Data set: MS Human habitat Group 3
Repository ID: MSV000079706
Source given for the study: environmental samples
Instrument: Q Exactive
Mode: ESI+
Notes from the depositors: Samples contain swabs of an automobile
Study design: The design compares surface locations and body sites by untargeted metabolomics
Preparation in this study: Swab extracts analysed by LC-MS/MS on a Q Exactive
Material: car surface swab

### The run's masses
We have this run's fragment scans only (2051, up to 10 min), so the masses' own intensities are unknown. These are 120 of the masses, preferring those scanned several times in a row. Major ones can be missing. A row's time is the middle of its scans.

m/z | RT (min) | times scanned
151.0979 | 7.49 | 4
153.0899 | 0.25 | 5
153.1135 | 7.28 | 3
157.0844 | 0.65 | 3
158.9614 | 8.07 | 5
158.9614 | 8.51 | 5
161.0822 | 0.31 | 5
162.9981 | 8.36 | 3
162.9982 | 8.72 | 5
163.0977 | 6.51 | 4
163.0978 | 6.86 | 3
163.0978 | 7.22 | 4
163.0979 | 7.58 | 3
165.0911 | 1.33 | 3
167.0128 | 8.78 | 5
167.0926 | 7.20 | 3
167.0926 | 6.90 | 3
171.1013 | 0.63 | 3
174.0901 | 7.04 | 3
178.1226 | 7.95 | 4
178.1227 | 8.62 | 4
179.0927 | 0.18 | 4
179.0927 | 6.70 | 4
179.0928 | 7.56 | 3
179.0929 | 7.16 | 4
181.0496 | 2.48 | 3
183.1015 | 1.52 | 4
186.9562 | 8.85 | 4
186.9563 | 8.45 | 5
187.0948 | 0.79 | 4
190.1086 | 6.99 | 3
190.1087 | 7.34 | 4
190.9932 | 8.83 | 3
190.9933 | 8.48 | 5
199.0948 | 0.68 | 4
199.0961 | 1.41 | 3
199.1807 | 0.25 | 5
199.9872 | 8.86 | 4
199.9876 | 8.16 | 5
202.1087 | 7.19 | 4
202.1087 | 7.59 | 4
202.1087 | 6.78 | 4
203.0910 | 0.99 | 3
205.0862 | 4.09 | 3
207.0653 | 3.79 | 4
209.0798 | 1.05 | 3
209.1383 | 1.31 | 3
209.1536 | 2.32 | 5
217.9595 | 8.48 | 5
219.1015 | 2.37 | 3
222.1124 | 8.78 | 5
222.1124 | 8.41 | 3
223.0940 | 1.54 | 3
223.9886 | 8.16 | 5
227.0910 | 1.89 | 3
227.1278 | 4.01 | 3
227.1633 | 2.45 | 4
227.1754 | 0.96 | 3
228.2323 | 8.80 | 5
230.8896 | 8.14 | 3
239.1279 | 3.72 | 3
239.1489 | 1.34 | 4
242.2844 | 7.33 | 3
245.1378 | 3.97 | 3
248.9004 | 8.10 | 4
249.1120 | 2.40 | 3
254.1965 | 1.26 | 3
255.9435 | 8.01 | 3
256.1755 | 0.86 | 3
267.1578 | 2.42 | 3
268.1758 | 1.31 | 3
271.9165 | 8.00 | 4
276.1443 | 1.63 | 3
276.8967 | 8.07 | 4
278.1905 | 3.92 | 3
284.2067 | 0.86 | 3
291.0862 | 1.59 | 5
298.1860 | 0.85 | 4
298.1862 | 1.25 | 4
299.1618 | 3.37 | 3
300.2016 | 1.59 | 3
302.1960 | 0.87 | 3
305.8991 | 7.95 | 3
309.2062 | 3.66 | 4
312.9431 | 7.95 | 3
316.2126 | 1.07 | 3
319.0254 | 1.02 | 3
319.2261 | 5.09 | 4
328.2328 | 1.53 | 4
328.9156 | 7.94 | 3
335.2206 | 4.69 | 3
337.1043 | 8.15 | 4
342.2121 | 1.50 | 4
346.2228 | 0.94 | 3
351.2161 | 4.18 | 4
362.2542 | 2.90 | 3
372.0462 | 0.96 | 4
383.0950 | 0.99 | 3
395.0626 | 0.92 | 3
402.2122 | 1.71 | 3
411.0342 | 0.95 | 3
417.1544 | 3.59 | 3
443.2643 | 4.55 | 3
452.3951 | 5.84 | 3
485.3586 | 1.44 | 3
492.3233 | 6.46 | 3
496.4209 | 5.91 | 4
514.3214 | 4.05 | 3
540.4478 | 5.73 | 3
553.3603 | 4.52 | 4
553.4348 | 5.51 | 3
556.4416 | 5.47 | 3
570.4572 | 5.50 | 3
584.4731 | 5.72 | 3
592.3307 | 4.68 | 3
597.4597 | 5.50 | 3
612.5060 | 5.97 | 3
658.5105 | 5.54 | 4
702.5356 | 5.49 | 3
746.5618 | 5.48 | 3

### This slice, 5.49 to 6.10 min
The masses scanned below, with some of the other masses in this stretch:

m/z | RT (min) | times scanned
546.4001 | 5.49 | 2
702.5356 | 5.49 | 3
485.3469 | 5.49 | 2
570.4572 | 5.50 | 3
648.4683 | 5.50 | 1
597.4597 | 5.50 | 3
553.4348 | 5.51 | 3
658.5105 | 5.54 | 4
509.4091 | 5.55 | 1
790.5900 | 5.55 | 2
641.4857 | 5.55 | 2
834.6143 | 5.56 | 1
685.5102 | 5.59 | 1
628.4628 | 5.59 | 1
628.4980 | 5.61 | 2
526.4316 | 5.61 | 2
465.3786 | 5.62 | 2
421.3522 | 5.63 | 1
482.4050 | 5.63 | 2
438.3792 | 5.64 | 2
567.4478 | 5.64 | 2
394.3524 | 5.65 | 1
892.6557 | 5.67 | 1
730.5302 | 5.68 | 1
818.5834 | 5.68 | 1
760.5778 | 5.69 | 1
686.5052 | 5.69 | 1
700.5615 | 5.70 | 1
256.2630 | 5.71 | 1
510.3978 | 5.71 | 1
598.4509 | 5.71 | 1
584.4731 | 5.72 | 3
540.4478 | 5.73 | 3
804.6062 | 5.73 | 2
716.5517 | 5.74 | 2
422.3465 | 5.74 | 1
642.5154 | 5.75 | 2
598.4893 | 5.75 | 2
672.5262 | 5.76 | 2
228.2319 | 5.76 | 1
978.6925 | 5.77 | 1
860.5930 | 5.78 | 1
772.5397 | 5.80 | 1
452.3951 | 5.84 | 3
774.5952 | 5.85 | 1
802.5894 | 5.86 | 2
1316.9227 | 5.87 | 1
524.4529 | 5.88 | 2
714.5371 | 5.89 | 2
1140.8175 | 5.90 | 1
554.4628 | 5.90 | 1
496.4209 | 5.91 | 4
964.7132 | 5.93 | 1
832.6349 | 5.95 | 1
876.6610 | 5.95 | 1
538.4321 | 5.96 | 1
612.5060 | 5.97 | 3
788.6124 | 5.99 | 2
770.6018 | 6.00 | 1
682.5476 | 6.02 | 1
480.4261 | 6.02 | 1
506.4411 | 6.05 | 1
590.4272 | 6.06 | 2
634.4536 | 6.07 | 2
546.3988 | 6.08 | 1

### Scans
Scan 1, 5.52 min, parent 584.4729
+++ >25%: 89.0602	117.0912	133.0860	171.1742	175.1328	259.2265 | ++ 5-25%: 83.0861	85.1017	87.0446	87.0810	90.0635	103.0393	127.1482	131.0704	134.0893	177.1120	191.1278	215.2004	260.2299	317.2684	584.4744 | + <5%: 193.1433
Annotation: C30H66NO9+; most likely C30H62O9 as [M+NH4]+. No structure assigned. Confidence 0.96. Class: Organooxygen compounds.
Assigned peaks:
- m/z 83.0861 C6H11+
- m/z 85.1017 C6H13+
- m/z 87.0446 C4H7O2+
- m/z 87.0810 C5H11O+
- m/z 89.0602 C4H9O2+
- m/z 103.0393 C4H7O3+
- m/z 117.0912 C6H13O2+
- m/z 127.1482 C9H19+
- m/z 131.0704 C6H11O3+
- m/z 171.1742 C11H23O+
- m/z 175.1328 C9H19O3+
- m/z 191.1278 C9H19O4+
- m/z 193.1433 C9H21O4+
- m/z 215.2004 C13H27O2+
- m/z 259.2265 C15H31O3+
- m/z 317.2684 C18H37O4+
- m/z 584.4744 C30H66NO9+ (precursor)

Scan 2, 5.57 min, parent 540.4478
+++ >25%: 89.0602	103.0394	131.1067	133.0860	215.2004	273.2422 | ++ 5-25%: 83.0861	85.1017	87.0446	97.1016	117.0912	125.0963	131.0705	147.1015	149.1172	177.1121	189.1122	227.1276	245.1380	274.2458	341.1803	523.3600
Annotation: Tentatively CCCCCCCCCCCCCCOCCOCCOCCOCCOCCOCCOCCO or a related isomer (C28H58O8, [M+NH4]+). Confidence 0.51. Class: Organooxygen compounds. This scan alone may not settle the call.
Ranked candidates for C28H58O8 [M+NH4]+:
- CCCCCCCCCCCCCCOCCOCCOCCOCCOCCOCCOCCO, p=0.13
- CCCCCCCCCCCCOCC(C)OCC(C)OCCOCCOCCOCCOCCO, p=0.05
- something else, p=0.82
Assigned peaks:
- m/z 83.0861 C6H11+
- m/z 85.1017 C6H13+
- m/z 87.0446 C4H7O2+
- m/z 97.1016 C7H13+
- m/z 103.0394 C4H7O3+
- m/z 117.0912 C6H13O2+
- m/z 125.0963 C8H13O+
- m/z 131.0705 C6H11O3+
- m/z 131.1067 C7H15O2+
- m/z 147.1015 C7H15O3+
- m/z 149.1172 C7H17O3+
- m/z 189.1122 C9H17O4+
- m/z 215.2004 C13H27O2+
- m/z 227.1276 C12H19O4+
- m/z 245.1380 C12H21O5+
- m/z 273.2422 C16H33O3+

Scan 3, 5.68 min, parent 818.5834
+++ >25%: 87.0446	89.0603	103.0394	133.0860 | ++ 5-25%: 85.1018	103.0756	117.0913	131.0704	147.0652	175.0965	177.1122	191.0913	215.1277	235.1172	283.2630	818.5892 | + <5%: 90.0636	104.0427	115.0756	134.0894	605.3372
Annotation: C40H84NO15+; most likely C40H80O15 as [M+NH4]+. No structure assigned. Confidence 0.97. Class: Carboxylic acids and derivatives.
Ranked candidates for C40H80O15 [M+NH4]+:
- CCCCCCCCCCCCCCOCCOCCOCCOCCOCCOCCOCCOCCOCCOCCOCCOCCOCC(=O)O, p=0.12
- something else, p=0.88
Assigned peaks:
- m/z 85.1018 C6H13+
- m/z 87.0446 C4H7O2+
- m/z 89.0603 C4H9O2+
- m/z 103.0394 C4H7O3+
- m/z 103.0756 C5H11O2+
- m/z 115.0756 C6H11O2+
- m/z 117.0913 C6H13O2+
- m/z 131.0704 C6H11O3+
- m/z 147.0652 C6H11O4+
- m/z 175.0965 C8H15O4+
- m/z 191.0913 C8H15O5+
- m/z 215.1277 C11H19O4+
- m/z 235.1172 C10H19O6+
- m/z 283.2630 C18H35O2+
- m/z 605.3372 C26H53O15+
- m/z 818.5892 C40H84NO15+ (precursor)

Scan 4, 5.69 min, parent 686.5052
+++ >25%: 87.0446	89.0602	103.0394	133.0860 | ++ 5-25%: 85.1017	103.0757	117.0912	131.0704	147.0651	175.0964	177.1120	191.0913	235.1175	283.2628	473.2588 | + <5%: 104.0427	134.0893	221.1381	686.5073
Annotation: C34H72NO12+; most likely C34H68O12 as [M+NH4]+. No structure assigned. Confidence 0.97. Class: Carboxylic acids and derivatives.
Ranked candidates for C34H68O12 [M+NH4]+:
- CCCCCCCCCCCCCCOCCOCCOCCOCCOCCOCCOCCOCCOCCOCC(=O)O, p=0.11
- CCCCCCCCCCOCCOCCOCCOCCOCCOCCOCCOCCOCCOCC(=O)OC(C)(C)C, p=0.07
- CCCCCCCCCCCCCCOC(=O)COCCOCCOCCOCCOCCOCCOCCOCCOCCO (in silico), p=0.05
- something else, p=0.77
Assigned peaks:
- m/z 85.1017 C6H13+
- m/z 87.0446 C4H7O2+
- m/z 89.0602 C4H9O2+
- m/z 103.0394 C4H7O3+
- m/z 103.0757 C5H11O2+
- m/z 117.0912 C6H13O2+
- m/z 131.0704 C6H11O3+
- m/z 147.0651 C6H11O4+
- m/z 175.0964 C8H15O4+
- m/z 191.0913 C8H15O5+
- m/z 221.1381 C10H21O5+
- m/z 235.1175 C10H19O6+
- m/z 283.2628 C18H35O2+
- m/z 473.2588 C20H41O12+
- m/z 686.5073 C34H72NO12+ (precursor)

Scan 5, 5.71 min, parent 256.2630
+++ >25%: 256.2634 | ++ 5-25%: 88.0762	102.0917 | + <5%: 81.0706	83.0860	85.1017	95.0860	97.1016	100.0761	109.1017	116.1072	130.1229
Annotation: Level 3: C16H33NO | [M+H]+ | Palmitamide or isomer | CCCCCCCCCCCCCCCC(N)=O Chain isomers are possible. Compound class: Fatty Acyls.
Assigned peaks:
- m/z 81.0706 C6H9+
- m/z 83.0860 C6H11+
- m/z 85.1017 C6H13+
- m/z 88.0762 C4H10NO+
- m/z 95.0860 C7H11+
- m/z 97.1016 C7H13+
- m/z 100.0761 C5H10NO+
- m/z 102.0917 C5H12NO+
- m/z 109.1017 C8H13+
- m/z 116.1072 C6H14NO+
- m/z 130.1229 C7H16NO+
- m/z 256.2634 C16H34NO+ (precursor)

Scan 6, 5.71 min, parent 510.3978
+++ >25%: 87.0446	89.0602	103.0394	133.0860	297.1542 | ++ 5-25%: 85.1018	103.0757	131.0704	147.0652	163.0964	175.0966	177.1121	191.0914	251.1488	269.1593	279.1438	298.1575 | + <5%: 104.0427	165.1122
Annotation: C26H56NO8+; most likely C26H52O8 as [M+NH4]+. No structure assigned. Confidence 0.92.
Ranked candidates for C26H52O8 [M+NH4]+:
- CCCCCCCCCCCCCCOCCOCCOCCOCCOCCOCC(=O)O, p=0.13
- something else, p=0.87
Assigned peaks:
- m/z 85.1018 C6H13+
- m/z 87.0446 C4H7O2+
- m/z 89.0602 C4H9O2+
- m/z 103.0394 C4H7O3+
- m/z 103.0757 C5H11O2+
- m/z 131.0704 C6H11O3+
- m/z 147.0652 C6H11O4+
- m/z 163.0964 C7H15O4+
- m/z 165.1122 C7H17O4+
- m/z 175.0966 C8H15O4+
- m/z 191.0914 C8H15O5+
- m/z 251.1488 C11H23O6+
- m/z 269.1593 C11H25O7+
- m/z 279.1438 C12H23O7+
- m/z 297.1542 C12H25O8+

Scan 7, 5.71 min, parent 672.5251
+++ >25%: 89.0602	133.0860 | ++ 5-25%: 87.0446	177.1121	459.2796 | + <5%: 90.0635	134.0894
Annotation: C34H74NO11+; most likely C34H70O11 as [M+NH4]+. No structure assigned. Confidence 0.93. Class: Organooxygen compounds.
Ranked candidates for C34H70O11 [M+NH4]+:
- CCCCCCCCCCCCCCOCCOCCOCCOCCOCCOCCOCCOCCOCCOCCO, p=0.28
- CCCCCCCCCCCCC(C)OCCOCCOCCOCCOCCOCCOCCOCCOCCOCCO (in silico), p=0.05
- something else, p=0.67
Assigned peaks:
- m/z 87.0446 C4H7O2+
- m/z 89.0602 C4H9O2+
- m/z 459.2796 C20H43O11+

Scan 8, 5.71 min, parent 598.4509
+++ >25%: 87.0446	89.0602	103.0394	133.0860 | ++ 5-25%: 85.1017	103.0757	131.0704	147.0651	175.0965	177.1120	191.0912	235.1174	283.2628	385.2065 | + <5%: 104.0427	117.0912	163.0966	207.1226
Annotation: C30H64NO10+; most likely C30H60O10 as [M+NH4]+. No structure assigned. Confidence 0.97. Class: Carboxylic acids and derivatives.
Assigned peaks:
- m/z 85.1017 C6H13+
- m/z 87.0446 C4H7O2+
- m/z 89.0602 C4H9O2+
- m/z 103.0394 C4H7O3+
- m/z 103.0757 C5H11O2+
- m/z 117.0912 C6H13O2+
- m/z 131.0704 C6H11O3+
- m/z 147.0651 C6H11O4+
- m/z 163.0966 C7H15O4+
- m/z 175.0965 C8H15O4+
- m/z 191.0912 C8H15O5+
- m/z 207.1226 C9H19O5+
- m/z 235.1174 C10H19O6+
- m/z 283.2628 C18H35O2+
- m/z 385.2065 C16H33O10+

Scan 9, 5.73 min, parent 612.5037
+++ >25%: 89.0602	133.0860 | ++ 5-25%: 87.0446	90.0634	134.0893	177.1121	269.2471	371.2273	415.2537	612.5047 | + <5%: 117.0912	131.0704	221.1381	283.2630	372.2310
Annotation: C32H70NO9+; most likely C32H66O9 as [M+NH4]+. No structure assigned. Confidence 0.93.
Ranked candidates for C32H66O9 [M+NH4]+:
- CCCCCCCCCCCCCCCCOCCOCCOCCOCCOCCOCCOCCOCCO, p=0.49
- CCCCCCCCCCCCCCC(C)OCCOCCOCCOCCOCCOCCOCCOCCO (in silico), p=0.03
- something else, p=0.48
Assigned peaks:
- m/z 87.0446 C4H7O2+
- m/z 117.0912 C6H13O2+
- m/z 131.0704 C6H11O3+
- m/z 269.2471 C17H33O2+
- m/z 283.2630 C18H35O2+
- m/z 371.2273 C16H35O9+
- m/z 612.5047 C32H70NO9+ (precursor)

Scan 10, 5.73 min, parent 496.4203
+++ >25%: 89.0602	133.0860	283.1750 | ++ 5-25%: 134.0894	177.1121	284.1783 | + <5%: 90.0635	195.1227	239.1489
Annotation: C26H58NO7+; most likely C26H54O7 as [M+NH4]+. No structure assigned. Confidence 0.92. Class: Organooxygen compounds.
Assigned peaks:
- m/z 195.1227 C8H19O5+
- m/z 239.1489 C10H23O6+
- m/z 283.1750 C12H27O7+

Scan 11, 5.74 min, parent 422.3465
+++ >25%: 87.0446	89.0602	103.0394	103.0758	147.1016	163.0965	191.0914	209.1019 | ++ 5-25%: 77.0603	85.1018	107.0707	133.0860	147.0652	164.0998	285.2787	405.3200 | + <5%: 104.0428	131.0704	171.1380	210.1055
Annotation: C22H48NO6+; most likely C22H44O6 as [M+NH4]+. No structure assigned. Confidence 0.98.
Ranked candidates for C22H44O6 [M+NH4]+:
- 2-[2-[2-(2-tetradecoxyethoxy)ethoxy]ethoxy]acetic acid, CCCCCCCCCCCCCCOCCOCCOCCOCC(=O)O, p=0.18
- something else, p=0.82
Assigned peaks:
- m/z 77.0603 C3H9O2+
- m/z 85.1018 C6H13+
- m/z 87.0446 C4H7O2+
- m/z 103.0394 C4H7O3+
- m/z 103.0758 C5H11O2+
- m/z 107.0707 C4H11O3+
- m/z 131.0704 C6H11O3+
- m/z 147.0652 C6H11O4+
- m/z 147.1016 C7H15O3+
- m/z 163.0965 C7H15O4+
- m/z 171.1380 C10H19O2+
- m/z 191.0914 C8H15O5+
- m/z 209.1019 C8H17O6+
- m/z 285.2787 C18H37O2+
- m/z 405.3200 C22H45O6+ (loss of NH3)

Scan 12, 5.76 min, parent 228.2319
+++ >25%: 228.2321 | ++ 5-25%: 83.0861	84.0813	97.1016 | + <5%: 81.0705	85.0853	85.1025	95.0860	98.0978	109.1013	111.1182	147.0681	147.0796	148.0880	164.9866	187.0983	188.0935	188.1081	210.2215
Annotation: C14H30NO+; most likely C14H29NO as [M+H]+. No structure assigned. Confidence 0.98.
Ranked candidates for C14H29NO [M+H]+:
- N-tetradecylidenehydroxylamine, CCCCCCCCCCCCCC=NO, p=0.19
- something else, p=0.81
Assigned peaks:
- m/z 81.0705 C6H9+
- m/z 83.0861 C6H11+
- m/z 84.0813 C5H10N+
- m/z 95.0860 C7H11+
- m/z 97.1016 C7H13+
- m/z 109.1013 C8H13+
- m/z 210.2215 C14H28N+ (loss of H2O)
- m/z 228.2321 C14H30NO+ (precursor)

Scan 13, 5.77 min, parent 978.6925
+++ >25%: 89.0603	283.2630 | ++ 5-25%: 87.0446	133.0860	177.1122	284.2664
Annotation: C48H100NO18+; most likely C48H96O18 as [M+NH4]+. No structure assigned. Confidence 0.91.
Ranked candidates for C48H96O18 [M+NH4]+:
- CCCCCCCCCCCCCCCC(=O)OCCOCCOCCOCCOCCOCCOCCOCCOCCOCCOCCOCCOCCOCCOCCOCCO (in silico), p=0.22
- something else, p=0.78
Assigned peaks:
- m/z 87.0446 C4H7O2+
- m/z 89.0603 C4H9O2+
- m/z 283.2630 C18H35O2+

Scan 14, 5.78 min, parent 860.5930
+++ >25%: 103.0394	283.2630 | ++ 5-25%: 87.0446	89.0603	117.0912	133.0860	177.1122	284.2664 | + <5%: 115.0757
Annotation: C42H86NO16+; most likely C42H82O16 as [M+NH4]+. No structure assigned. Confidence 0.95. Class: Carboxylic acids and derivatives.
Assigned peaks:
- m/z 87.0446 C4H7O2+
- m/z 89.0603 C4H9O2+
- m/z 103.0394 C4H7O3+
- m/z 115.0757 C6H11O2+
- m/z 117.0912 C6H13O2+
- m/z 283.2630 C18H35O2+

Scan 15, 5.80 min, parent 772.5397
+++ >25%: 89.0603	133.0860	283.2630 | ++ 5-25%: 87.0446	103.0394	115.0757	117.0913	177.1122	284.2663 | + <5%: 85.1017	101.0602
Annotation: Tentatively CCCCCCCCCCCCCCCC(=O)OCCOCCOCCOCCOCCOCCOCCOCCOCCOCCOCC(=O)O or a related isomer (C38H74O14, [M+NH4]+). Confidence 0.69. Class: Carboxylic acids and derivatives.
Assigned peaks:
- m/z 85.1017 C6H13+
- m/z 87.0446 C4H7O2+
- m/z 89.0603 C4H9O2+
- m/z 101.0602 C5H9O2+
- m/z 103.0394 C4H7O3+
- m/z 115.0757 C6H11O2+
- m/z 117.0913 C6H13O2+
- m/z 283.2630 C18H35O2+

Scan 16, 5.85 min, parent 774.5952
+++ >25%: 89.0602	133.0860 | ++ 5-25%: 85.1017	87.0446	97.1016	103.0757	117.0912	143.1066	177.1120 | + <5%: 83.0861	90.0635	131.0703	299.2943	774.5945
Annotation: C39H84NO13+; most likely C39H80O13 as [M+NH4]+. No structure assigned. Confidence 0.98. Class: Organooxygen compounds.
Ranked candidates for C39H80O13 [M+NH4]+:
- CCCCCCCCCCCCCCCOCCOCCOCCOCCOCCOCCOCCOCCOCCOCCOCCOCCO, p=0.49
- something else, p=0.51
Assigned peaks:
- m/z 83.0861 C6H11+
- m/z 85.1017 C6H13+
- m/z 87.0446 C4H7O2+
- m/z 89.0602 C4H9O2+
- m/z 97.1016 C7H13+
- m/z 103.0757 C5H11O2+
- m/z 117.0912 C6H13O2+
- m/z 131.0703 C6H11O3+
- m/z 143.1066 C8H15O2+
- m/z 299.2943 C19H39O2+
- m/z 774.5945 C39H84NO13+ (precursor)

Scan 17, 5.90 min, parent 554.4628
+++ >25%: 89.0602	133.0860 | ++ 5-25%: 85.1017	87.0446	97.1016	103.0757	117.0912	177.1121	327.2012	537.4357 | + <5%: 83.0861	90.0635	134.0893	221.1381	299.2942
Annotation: Level 3: related to the [M+NH4]+ ion of Polidocanol, CCCCCCCCCCCCOCCOCCOCCOCCOCCOCCOCCOCCOCCO, with -CH2O2 (-46.0055 Da). 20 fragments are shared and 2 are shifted. That gives C29H60O8 ([M+NH4]+). The formula is firmer than the structure.
Assigned peaks:
- m/z 83.0861 C6H11+
- m/z 85.1017 C6H13+
- m/z 87.0446 C4H7O2+
- m/z 97.1016 C7H13+
- m/z 117.0912 C6H13O2+
- m/z 327.2012 C14H31O8+
- m/z 537.4357 C29H61O8+ (loss of NH3)

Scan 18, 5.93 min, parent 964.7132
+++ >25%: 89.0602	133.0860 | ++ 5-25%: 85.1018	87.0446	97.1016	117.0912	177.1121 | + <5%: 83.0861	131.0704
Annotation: C48H102NO17+; most likely C48H98O17 as [M+NH4]+. No structure assigned. Confidence 0.95.
Assigned peaks:
- m/z 83.0861 C6H11+
- m/z 85.1018 C6H13+
- m/z 87.0446 C4H7O2+
- m/z 89.0602 C4H9O2+
- m/z 97.1016 C7H13+
- m/z 117.0912 C6H13O2+
- m/z 131.0704 C6H11O3+

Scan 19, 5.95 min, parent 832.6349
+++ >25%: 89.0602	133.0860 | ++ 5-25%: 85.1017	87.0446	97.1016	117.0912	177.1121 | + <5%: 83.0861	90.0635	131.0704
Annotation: C42H90NO14+; most likely C42H86O14 as [M+NH4]+. No structure assigned. Confidence 0.96. Class: Organooxygen compounds.
Assigned peaks:
- m/z 83.0861 C6H11+
- m/z 85.1017 C6H13+
- m/z 87.0446 C4H7O2+
- m/z 89.0602 C4H9O2+
- m/z 97.1016 C7H13+
- m/z 117.0912 C6H13O2+
- m/z 131.0704 C6H11O3+

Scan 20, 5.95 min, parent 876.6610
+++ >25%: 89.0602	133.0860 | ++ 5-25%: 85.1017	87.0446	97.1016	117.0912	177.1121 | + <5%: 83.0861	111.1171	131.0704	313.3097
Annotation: C44H94NO15+; most likely C44H90O15 as [M+NH4]+. No structure assigned. Confidence 0.96. Class: Organooxygen compounds.
Ranked candidates for C44H90O15 [M+NH4]+:
- CCCCCCCCCCCCCCCCOCCOCCOCCOCCOCCOCCOCCOCCOCCOCCOCCOCCOCCOCCO, p=0.43
- something else, p=0.57
Assigned peaks:
- m/z 83.0861 C6H11+
- m/z 85.1017 C6H13+
- m/z 87.0446 C4H7O2+
- m/z 89.0602 C4H9O2+
- m/z 97.1016 C7H13+
- m/z 111.1171 C8H15+
- m/z 117.0912 C6H13O2+
- m/z 131.0704 C6H11O3+
- m/z 313.3097 C20H41O2+

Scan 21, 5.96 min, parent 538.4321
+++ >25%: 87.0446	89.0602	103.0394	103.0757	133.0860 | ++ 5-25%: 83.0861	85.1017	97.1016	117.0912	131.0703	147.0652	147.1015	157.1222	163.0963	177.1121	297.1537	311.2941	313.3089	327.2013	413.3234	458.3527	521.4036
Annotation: C28H60NO8+; most likely C28H56O8 as [M+NH4]+. No structure assigned. Confidence 0.98.
Ranked candidates for C28H56O8 [M+NH4]+:
- CCCCCCCCCCCCCCCCOCCOCCOCCOCCOCCOCC(=O)O, p=0.27
- something else, p=0.73
Assigned peaks:
- m/z 83.0861 C6H11+
- m/z 85.1017 C6H13+
- m/z 87.0446 C4H7O2+
- m/z 97.1016 C7H13+
- m/z 103.0394 C4H7O3+
- m/z 103.0757 C5H11O2+
- m/z 117.0912 C6H13O2+
- m/z 131.0703 C6H11O3+
- m/z 147.0652 C6H11O4+
- m/z 147.1015 C7H15O3+
- m/z 157.1222 C9H17O2+
- m/z 163.0963 C7H15O4+
- m/z 297.1537 C12H25O8+
- m/z 327.2013 C14H31O8+
- m/z 521.4036 C28H57O8+ (loss of NH3)

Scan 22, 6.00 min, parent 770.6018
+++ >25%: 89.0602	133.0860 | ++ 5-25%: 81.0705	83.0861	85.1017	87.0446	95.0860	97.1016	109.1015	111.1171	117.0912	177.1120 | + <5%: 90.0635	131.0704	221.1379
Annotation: C40H84NO12+; most likely C40H80O12 as [M+NH4]+. No structure assigned. Confidence 0.98. Class: Organooxygen compounds.
Ranked candidates for C40H80O12 [M+NH4]+:
- CCCCCCCCC=CCCCCCCCCOCCOCCOCCOCCOCCOCCOCCOCCOCCOCCOCCO (in silico), p=0.20
- something else, p=0.80
Assigned peaks:
- m/z 81.0705 C6H9+
- m/z 83.0861 C6H11+
- m/z 85.1017 C6H13+
- m/z 87.0446 C4H7O2+
- m/z 89.0602 C4H9O2+
- m/z 95.0860 C7H11+
- m/z 97.1016 C7H13+
- m/z 109.1015 C8H13+
- m/z 111.1171 C8H15+
- m/z 117.0912 C6H13O2+
- m/z 131.0704 C6H11O3+
- m/z 221.1379 C10H21O5+

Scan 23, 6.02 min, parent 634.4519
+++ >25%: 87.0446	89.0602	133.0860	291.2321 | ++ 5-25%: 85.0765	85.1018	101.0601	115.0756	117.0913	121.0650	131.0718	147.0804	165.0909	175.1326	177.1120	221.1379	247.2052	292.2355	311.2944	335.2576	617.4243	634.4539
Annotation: Formula C33H60O10, ion [M+NH4]+. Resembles Nonoxynol-9 (CCCCCCCCCc1ccc(OCCOCCOCCOCCOCCOCCOCCOCCOCCO)cc1) but not peak for peak; possibly an isomer. Compound class: Benzenoids / Phenol ethers.
Assigned peaks:
- m/z 85.1018 C6H13+
- m/z 87.0446 C4H7O2+
- m/z 89.0602 C4H9O2+
- m/z 121.0650 C8H9O+
- m/z 147.0804 C10H11O+
- m/z 165.0909 C10H13O2+
- m/z 221.1379 C10H21O5+
- m/z 247.2052 C17H27O+
- m/z 291.2321 C19H31O2+
- m/z 335.2576 C21H35O3+
- m/z 617.4243 C33H61O10+ (loss of NH3)
- m/z 634.4539 C33H64NO10+ (precursor)

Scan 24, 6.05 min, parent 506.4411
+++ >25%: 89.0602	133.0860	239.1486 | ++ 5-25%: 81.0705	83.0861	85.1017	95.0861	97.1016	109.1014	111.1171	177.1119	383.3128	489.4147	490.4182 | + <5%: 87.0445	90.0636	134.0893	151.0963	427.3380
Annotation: C28H60NO6+; most likely C28H56O6 as [M+NH4]+. No structure assigned. Confidence 0.97. Class: Organooxygen compounds.
Ranked candidates for C28H56O6 [M+NH4]+:
- CCCCCCCCC=CCCCCCCCCOCCOCCOCCOCCOCCO, p=0.49
- something else, p=0.51
Assigned peaks:
- m/z 81.0705 C6H9+
- m/z 83.0861 C6H11+
- m/z 85.1017 C6H13+
- m/z 87.0445 C4H7O2+
- m/z 95.0861 C7H11+
- m/z 97.1016 C7H13+
- m/z 109.1014 C8H13+
- m/z 111.1171 C8H15+
- m/z 151.0963 C6H15O4+
- m/z 239.1486 C10H23O6+
- m/z 489.4147 C28H57O6+ (loss of NH3)

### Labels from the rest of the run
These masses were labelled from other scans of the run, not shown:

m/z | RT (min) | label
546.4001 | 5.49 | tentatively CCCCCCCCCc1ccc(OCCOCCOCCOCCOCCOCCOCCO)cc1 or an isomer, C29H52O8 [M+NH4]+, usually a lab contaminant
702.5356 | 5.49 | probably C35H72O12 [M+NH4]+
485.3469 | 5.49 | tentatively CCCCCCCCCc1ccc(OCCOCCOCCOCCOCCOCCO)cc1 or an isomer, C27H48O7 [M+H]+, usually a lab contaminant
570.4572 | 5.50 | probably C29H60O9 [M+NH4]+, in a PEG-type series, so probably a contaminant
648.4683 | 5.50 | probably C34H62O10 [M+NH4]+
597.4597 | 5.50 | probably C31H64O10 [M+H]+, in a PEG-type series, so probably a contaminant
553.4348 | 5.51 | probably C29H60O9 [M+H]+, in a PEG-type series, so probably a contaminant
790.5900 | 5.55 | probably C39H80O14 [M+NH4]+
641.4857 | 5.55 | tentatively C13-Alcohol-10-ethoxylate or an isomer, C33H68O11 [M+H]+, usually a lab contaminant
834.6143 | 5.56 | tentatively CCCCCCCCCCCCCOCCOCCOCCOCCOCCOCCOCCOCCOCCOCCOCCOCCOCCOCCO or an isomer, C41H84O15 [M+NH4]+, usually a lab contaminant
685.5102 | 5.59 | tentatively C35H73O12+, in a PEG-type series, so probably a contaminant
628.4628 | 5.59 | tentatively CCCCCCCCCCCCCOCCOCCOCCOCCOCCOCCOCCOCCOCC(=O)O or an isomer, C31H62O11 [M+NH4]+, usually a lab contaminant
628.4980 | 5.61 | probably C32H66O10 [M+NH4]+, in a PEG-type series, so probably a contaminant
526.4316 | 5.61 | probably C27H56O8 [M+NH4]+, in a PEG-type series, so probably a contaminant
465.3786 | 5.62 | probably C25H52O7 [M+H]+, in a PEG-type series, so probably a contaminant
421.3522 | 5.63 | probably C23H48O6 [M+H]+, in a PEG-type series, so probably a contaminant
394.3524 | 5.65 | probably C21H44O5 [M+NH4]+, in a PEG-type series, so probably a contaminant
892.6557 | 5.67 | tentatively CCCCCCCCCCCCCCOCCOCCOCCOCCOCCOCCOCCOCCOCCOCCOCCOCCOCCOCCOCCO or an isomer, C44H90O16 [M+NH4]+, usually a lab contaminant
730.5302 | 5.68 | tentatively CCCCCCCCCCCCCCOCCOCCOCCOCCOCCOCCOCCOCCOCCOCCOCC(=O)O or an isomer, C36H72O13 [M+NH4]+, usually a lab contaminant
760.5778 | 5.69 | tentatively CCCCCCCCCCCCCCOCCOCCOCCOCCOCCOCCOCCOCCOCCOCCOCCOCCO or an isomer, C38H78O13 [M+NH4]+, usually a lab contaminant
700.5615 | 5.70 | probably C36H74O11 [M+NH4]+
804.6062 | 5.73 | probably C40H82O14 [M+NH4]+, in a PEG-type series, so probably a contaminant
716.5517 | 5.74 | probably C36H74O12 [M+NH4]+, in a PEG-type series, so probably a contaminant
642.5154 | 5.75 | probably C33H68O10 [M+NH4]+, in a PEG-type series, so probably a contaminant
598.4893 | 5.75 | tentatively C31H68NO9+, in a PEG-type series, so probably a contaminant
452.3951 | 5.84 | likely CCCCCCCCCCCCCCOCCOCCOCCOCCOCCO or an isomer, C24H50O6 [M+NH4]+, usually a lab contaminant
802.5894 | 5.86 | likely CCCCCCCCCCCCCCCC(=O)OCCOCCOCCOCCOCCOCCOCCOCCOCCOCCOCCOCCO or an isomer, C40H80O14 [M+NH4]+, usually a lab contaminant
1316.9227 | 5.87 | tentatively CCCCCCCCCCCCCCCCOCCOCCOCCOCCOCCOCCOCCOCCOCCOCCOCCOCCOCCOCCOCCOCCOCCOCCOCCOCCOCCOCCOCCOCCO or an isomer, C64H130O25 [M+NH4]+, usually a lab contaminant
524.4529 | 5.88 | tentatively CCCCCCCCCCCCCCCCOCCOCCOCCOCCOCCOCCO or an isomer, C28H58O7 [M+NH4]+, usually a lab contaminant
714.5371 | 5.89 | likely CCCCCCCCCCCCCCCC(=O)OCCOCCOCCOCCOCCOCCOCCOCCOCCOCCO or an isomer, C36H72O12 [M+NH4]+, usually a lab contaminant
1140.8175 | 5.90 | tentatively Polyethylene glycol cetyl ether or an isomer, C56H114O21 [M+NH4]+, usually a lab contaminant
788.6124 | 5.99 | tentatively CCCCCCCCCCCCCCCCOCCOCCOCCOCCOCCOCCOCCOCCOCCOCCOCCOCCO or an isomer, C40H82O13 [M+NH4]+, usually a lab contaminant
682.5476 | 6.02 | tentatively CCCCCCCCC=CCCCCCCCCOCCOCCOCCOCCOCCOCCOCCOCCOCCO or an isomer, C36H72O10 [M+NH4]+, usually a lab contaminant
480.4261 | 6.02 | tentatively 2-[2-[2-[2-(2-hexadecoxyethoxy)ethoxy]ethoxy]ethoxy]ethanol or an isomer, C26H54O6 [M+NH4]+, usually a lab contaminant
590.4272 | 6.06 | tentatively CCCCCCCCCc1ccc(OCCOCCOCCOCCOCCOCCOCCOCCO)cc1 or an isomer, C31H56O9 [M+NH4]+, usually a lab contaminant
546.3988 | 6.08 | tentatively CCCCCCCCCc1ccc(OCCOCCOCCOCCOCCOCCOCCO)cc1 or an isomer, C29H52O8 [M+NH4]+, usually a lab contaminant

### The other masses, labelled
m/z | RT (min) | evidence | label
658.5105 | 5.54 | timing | probably [M+NH4]+ of the molecule that gives 641.4857 (tentatively C13-Alcohol-10-ethoxylate or an isomer), usually a lab contaminant
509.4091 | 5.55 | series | probably an ethoxylated polymer, in a series with steps of C2H4O
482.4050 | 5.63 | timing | probably [M+NH4]+ of the molecule that gives 465.3786 (C25H52O7), in a PEG-type series, so probably a contaminant
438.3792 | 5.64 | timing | probably [M+NH4]+ of the molecule that gives 421.3522 (C23H48O6), in a PEG-type series, so probably a contaminant
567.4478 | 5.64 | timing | probably [M+H]+ of the molecule that gives 584.4731 (C30H62O9), in a PEG-type series, so probably a contaminant
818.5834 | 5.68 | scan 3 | probably C40H80O15 [M+NH4]+, in a PEG-type series, so probably a contaminant
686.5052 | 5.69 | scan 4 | probably C34H68O12 [M+NH4]+, in a PEG-type series, so probably a contaminant
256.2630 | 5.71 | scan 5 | tentatively Palmitamide or an isomer, C16H33NO [M+H]+, usually a lab contaminant
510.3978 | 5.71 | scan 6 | probably C26H52O8 [M+NH4]+, in a PEG-type series, so probably a contaminant
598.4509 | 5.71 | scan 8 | probably C30H60O10 [M+NH4]+, in a PEG-type series, so probably a contaminant
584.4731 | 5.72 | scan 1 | probably C30H62O9 [M+NH4]+, in a PEG-type series, so probably a contaminant
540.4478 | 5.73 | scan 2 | tentatively CCCCCCCCCCCCCCOCCOCCOCCOCCOCCOCCOCCO or an isomer, C28H58O8 [M+NH4]+, usually a lab contaminant
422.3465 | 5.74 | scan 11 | probably C22H44O6 [M+NH4]+, in a PEG-type series, so probably a contaminant
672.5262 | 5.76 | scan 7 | probably C34H70O11 [M+NH4]+, in a PEG-type series, so probably a contaminant
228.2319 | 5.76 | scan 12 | probably C14H29NO [M+H]+
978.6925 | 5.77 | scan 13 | probably C48H96O18 [M+NH4]+, in a PEG-type series, so probably a contaminant
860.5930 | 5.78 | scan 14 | probably C42H82O16 [M+NH4]+
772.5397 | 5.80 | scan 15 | tentatively CCCCCCCCCCCCCCCC(=O)OCCOCCOCCOCCOCCOCCOCCOCCOCCOCCOCC(=O)O or an isomer, C38H74O14 [M+NH4]+, usually a lab contaminant
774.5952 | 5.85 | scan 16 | probably C39H80O13 [M+NH4]+, in a PEG-type series, so probably a contaminant
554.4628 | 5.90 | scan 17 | probably C29H60O8 [M+NH4]+, in a PEG-type series, so probably a contaminant
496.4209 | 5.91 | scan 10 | probably C26H54O7 [M+NH4]+, in a PEG-type series, so probably a contaminant
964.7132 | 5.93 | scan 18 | probably C48H98O17 [M+NH4]+, in a PEG-type series, so probably a contaminant
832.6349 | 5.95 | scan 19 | probably C42H86O14 [M+NH4]+, in a PEG-type series, so probably a contaminant
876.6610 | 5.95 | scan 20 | probably C44H90O15 [M+NH4]+, in a PEG-type series, so probably a contaminant
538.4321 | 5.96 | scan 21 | probably C28H56O8 [M+NH4]+
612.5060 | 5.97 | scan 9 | probably C32H66O9 [M+NH4]+
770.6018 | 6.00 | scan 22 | probably C40H80O12 [M+NH4]+, in a PEG-type series, so probably a contaminant
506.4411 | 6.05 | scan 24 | probably C28H56O6 [M+NH4]+, in a PEG-type series, so probably a contaminant
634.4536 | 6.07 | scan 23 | tentatively Nonoxynol-9 or an isomer, C33H60O10 [M+NH4]+, usually a lab contaminant

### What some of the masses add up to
- At 5.55 min, 2 masses probably come from one molecule, tentatively C13-Alcohol-10-ethoxylate or an isomer (C33H68O11), usually a lab contaminant: 641.4857 [M+H]+ and 658.5105 [M+NH4]+.
- At 5.62 min, 2 masses probably come from one molecule, C25H52O7, in a PEG-type series, so probably a contaminant: 465.3786 [M+H]+ and 482.4050 [M+NH4]+.
- At 5.63 min, 2 masses probably come from one molecule, C23H48O6, in a PEG-type series, so probably a contaminant: 421.3522 [M+H]+ and 438.3792 [M+NH4]+.
- At 5.72 min, 2 masses probably come from one molecule, C30H62O9, in a PEG-type series, so probably a contaminant: 584.4731 [M+NH4]+ and 567.4478 [M+H]+.